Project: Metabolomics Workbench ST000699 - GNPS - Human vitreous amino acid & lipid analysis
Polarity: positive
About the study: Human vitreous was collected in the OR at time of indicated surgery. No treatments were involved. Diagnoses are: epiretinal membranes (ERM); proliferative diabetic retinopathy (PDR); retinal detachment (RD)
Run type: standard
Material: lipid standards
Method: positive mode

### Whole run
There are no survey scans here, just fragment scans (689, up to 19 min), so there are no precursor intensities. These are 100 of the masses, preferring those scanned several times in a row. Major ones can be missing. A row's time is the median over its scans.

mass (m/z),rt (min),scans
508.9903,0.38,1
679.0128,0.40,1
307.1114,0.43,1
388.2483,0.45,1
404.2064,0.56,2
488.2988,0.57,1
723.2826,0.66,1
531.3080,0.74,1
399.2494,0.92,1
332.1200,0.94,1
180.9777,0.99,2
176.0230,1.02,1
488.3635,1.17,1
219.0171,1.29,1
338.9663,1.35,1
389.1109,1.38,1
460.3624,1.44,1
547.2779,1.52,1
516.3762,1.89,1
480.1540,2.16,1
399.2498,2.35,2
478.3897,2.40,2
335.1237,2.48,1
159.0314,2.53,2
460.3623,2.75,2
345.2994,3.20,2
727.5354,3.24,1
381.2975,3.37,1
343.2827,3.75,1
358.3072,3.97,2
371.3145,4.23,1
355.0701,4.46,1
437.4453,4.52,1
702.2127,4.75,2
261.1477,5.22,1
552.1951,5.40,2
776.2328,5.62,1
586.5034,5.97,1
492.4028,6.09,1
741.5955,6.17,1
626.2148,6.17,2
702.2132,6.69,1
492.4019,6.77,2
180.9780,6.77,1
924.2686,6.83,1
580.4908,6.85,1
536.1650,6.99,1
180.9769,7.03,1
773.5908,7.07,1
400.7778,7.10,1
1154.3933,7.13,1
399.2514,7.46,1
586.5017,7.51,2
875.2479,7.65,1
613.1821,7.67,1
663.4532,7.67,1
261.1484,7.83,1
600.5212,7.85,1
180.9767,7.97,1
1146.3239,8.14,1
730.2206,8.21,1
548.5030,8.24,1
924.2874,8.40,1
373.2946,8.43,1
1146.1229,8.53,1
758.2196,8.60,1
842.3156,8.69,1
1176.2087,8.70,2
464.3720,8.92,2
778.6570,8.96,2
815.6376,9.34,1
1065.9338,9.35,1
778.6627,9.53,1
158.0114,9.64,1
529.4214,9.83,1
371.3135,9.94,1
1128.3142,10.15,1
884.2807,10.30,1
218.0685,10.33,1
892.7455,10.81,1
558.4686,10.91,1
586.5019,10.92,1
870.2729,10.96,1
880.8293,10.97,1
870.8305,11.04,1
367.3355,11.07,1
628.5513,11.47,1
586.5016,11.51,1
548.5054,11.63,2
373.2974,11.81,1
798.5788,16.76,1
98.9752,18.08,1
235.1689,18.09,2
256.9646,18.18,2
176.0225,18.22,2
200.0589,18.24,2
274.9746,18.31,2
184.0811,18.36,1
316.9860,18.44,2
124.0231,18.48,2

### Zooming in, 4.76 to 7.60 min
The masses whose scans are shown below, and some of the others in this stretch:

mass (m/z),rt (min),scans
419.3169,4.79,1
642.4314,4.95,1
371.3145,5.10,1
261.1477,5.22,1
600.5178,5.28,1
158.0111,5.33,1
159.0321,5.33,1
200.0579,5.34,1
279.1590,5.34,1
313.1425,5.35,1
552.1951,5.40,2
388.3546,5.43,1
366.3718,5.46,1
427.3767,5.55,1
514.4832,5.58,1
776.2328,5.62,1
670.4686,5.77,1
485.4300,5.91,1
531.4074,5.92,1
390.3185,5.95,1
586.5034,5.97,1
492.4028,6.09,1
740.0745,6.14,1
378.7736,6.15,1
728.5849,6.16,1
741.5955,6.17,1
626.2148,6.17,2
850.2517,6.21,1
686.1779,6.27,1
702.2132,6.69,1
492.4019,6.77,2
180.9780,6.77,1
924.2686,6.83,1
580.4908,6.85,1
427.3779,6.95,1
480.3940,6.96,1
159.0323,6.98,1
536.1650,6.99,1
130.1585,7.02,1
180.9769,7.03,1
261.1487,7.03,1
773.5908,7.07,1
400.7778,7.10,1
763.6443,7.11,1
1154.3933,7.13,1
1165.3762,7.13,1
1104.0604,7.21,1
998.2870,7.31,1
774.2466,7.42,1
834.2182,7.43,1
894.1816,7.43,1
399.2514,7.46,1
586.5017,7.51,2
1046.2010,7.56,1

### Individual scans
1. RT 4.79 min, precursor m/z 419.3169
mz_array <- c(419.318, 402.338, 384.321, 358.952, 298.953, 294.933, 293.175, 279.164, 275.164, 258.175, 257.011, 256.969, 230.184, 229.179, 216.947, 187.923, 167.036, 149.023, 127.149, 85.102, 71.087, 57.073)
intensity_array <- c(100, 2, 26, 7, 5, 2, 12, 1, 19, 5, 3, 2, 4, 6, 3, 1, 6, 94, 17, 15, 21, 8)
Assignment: C26H43O4+; most likely C26H42O4 as [M+H]+. No structure assigned. Likely class: Benzene and substituted derivatives. A better scan would help confirm this.
Fragment ions:
  419.318 precursor
  293.175 C17H25O4+
  275.164 C17H23O3+
  229.179 C13H25O3+
  149.023 C8H5O3+
  127.149 C9H19+
  85.102 C6H13+

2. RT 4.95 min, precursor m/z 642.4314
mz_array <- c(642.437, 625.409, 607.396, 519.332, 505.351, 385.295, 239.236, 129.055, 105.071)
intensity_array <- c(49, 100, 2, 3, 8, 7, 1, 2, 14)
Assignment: Tentative composition C38H60NO7+.
Fragment ions:
  642.437 precursor
  625.409 C38H57O7+ (NH3 lost)
  505.351 C30H49O6+
  385.295 C22H41O5+
  105.071 C8H9+
Chance of each structure for C38H56O7 [M+NH4]+:
  CCCCCCCCCCCCCCCC(=O)OCC(O)C1OC(c2ccc(C)cc2)OC2COC(c3ccc(C)cc3)OC21 (in silico): 10%
  none of these: 90%

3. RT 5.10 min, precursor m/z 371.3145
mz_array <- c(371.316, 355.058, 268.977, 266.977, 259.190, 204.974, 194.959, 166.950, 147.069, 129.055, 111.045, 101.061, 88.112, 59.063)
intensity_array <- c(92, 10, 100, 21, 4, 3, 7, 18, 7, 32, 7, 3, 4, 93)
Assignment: Tentative composition C22H43O4+. This spectrum alone may not be enough to confirm it.

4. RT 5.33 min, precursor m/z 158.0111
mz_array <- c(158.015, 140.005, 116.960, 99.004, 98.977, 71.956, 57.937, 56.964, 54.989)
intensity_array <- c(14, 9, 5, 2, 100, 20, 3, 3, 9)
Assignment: Reads as inorganic or metal-containing ion.

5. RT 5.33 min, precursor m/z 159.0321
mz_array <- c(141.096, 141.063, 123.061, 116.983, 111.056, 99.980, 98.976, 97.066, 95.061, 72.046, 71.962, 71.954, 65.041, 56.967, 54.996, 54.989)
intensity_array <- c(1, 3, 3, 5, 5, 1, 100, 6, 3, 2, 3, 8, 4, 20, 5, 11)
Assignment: Reads as inorganic or metal-containing ion.

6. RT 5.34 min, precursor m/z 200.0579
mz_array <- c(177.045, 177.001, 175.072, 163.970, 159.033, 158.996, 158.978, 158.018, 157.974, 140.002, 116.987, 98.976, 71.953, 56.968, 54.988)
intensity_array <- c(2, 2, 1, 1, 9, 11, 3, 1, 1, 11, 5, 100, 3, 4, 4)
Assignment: Likely calcium adduct ion: CaC7H14NO3+.

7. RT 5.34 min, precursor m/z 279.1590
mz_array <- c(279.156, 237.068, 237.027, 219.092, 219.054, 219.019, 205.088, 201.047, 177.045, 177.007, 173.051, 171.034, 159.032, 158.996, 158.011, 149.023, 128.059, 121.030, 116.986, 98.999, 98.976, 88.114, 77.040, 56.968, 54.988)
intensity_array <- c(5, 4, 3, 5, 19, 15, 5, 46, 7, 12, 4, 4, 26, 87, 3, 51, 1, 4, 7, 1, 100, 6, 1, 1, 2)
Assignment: Likely calcium adduct ion: CaC10H27N2O4+.

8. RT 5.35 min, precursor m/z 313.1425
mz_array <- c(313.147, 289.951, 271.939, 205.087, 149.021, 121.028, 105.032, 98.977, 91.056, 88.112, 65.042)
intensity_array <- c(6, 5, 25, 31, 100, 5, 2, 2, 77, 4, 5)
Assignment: The ion is C19H21O4+. A better scan would help confirm this.

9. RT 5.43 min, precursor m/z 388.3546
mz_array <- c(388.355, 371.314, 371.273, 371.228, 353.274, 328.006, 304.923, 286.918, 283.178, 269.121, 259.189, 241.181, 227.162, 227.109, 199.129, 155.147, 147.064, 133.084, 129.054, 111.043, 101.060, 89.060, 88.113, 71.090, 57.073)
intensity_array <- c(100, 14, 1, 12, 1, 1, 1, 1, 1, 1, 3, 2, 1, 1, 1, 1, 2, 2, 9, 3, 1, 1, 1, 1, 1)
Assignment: The ion is C24H47NNaO+. This ion alone may not settle the call.

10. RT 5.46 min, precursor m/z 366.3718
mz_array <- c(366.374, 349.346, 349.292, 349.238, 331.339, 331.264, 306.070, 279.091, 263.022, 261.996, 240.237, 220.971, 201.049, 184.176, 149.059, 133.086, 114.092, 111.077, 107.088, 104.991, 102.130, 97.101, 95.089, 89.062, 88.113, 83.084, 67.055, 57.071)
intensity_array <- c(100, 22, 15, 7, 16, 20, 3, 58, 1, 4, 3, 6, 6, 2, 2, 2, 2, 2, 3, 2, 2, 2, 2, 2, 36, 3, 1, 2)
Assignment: Tentative composition C24H48NO+.

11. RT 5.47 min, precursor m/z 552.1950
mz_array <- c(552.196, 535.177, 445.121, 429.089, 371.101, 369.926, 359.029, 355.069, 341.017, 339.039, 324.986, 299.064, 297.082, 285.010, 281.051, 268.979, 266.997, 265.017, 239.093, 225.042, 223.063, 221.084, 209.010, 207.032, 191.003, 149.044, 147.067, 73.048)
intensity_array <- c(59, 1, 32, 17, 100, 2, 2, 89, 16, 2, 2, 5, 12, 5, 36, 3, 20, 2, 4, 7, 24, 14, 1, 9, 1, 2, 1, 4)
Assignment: No confident formula. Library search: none. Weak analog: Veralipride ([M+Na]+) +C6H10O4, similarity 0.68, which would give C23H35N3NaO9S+.

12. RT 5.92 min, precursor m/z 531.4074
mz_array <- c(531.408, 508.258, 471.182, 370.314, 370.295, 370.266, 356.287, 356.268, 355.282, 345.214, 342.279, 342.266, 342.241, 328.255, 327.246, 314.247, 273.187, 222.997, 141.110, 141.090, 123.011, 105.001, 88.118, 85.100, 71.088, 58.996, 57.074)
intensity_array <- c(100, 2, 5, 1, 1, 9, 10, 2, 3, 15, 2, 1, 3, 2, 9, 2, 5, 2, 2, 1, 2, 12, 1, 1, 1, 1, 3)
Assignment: Tentative composition C30H59O5S+. A better scan would help confirm this.

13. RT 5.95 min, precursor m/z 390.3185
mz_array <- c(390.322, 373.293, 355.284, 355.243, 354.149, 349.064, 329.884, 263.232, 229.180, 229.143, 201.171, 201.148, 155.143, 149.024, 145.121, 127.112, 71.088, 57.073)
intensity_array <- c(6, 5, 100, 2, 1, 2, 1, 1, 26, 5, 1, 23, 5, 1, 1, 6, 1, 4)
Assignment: Tentative composition C21H44NO5+.
Fragment ions:
  390.322 precursor
  373.293 C21H41O5+ (NH3 lost)
  355.284 C21H39O4+ (H2O + NH3 lost)
  229.180 C13H25O3+
  201.148 C11H21O3+
  155.143 C10H19O+
  127.112 C8H15O+

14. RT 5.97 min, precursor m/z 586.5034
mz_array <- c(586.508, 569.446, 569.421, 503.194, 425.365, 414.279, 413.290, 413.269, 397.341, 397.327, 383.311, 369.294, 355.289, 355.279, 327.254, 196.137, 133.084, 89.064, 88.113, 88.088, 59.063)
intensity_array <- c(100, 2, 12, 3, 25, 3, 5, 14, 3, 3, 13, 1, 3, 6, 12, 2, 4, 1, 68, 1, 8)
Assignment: The ion is C34H68NO6+. A better scan would help confirm this.

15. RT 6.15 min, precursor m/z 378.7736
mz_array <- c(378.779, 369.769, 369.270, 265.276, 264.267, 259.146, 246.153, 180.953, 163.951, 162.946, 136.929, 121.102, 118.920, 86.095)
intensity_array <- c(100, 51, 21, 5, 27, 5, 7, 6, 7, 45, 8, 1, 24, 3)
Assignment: Reads as inorganic or metal-containing ion.

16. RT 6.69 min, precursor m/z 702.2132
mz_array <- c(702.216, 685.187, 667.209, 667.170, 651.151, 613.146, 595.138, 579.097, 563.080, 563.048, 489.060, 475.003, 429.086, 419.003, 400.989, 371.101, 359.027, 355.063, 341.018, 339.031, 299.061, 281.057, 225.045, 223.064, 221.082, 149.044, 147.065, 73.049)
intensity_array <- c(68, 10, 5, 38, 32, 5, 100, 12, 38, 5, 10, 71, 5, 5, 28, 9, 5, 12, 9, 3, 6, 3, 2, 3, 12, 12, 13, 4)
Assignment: No confident formula. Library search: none.

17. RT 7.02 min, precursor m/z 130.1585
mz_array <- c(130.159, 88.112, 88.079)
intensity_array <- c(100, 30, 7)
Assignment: Tentative composition C8H20N+.
Fragment ions:
  130.159 precursor
  88.112 C5H14N+ (C3H6 lost)

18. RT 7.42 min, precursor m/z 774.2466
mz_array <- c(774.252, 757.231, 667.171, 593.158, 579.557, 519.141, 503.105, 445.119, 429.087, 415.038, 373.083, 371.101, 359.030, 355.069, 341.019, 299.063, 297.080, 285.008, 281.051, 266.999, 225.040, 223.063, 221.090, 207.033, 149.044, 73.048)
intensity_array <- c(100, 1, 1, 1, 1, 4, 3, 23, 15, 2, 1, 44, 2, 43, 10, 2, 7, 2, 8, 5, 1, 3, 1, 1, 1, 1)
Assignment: No confident formula. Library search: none. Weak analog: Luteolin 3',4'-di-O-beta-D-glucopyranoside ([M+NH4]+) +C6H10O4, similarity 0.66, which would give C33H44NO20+.

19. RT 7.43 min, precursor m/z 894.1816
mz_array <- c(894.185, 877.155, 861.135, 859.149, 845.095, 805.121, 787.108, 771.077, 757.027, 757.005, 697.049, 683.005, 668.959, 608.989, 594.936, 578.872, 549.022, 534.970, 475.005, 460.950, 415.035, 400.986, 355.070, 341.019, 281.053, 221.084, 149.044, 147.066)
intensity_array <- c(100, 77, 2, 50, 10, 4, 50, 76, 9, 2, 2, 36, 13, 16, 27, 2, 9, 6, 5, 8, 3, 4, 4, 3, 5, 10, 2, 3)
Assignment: Precursor loses NH3 to 877.155, H2O + NH3 to 859.149. No confident formula. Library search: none.

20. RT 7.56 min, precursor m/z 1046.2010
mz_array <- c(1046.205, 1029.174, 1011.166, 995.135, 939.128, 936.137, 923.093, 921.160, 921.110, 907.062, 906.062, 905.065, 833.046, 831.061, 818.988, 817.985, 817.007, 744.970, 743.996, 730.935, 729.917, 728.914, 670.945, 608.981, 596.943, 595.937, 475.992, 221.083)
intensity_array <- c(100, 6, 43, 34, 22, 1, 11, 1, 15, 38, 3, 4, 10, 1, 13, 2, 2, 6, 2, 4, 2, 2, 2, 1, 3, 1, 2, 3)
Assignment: Precursor loses NH3 to 1029.174, H2O + NH3 to 1011.166. No confident formula. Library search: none.

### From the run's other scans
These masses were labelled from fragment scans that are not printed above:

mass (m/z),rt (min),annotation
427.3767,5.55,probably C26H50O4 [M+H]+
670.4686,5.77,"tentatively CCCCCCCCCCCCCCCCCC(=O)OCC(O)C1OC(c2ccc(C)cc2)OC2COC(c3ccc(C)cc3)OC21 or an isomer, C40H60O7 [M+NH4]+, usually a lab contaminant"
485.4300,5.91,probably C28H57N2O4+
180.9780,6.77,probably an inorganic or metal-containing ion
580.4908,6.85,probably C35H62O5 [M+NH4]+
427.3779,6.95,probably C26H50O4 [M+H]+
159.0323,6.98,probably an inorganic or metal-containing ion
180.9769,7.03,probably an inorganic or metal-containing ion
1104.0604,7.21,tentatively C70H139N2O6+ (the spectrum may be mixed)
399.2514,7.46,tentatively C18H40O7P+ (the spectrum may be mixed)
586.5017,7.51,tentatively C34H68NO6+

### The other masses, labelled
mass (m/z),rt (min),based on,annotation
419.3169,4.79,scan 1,probably C26H42O4 [M+H]+
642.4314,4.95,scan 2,tentatively C38H60NO7+
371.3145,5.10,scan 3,tentatively C22H43O4+
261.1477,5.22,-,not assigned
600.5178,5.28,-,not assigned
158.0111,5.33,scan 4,probably an inorganic or metal-containing ion
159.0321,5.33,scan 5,probably an inorganic or metal-containing ion
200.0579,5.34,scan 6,probably a calcium adduct ion
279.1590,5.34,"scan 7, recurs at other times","probably a calcium adduct ion (perhaps background, or a peak's tail)"
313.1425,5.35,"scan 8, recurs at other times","probably C19H21O4+ (perhaps background, or a peak's tail)"
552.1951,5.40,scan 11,not assigned
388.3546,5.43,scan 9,probably C24H47NNaO+
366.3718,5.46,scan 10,tentatively C24H48NO+
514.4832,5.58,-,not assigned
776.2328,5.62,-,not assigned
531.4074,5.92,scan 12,tentatively C30H59O5S+
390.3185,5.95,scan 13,tentatively C21H44NO5+
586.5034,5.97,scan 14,probably C34H68NO6+
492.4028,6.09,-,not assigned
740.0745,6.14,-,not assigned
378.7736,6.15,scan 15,probably an inorganic or metal-containing ion
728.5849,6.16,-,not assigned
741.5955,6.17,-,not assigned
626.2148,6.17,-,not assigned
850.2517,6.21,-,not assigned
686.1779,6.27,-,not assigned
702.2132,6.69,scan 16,not assigned
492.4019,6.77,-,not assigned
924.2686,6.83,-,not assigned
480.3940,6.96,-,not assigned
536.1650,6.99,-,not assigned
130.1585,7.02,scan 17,tentatively C8H20N+
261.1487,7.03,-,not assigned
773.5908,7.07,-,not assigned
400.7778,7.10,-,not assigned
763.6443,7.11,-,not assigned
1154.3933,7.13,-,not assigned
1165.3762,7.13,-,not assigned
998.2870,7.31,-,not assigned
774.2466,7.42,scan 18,not assigned
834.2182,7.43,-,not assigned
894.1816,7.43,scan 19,not assigned
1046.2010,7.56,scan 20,not assigned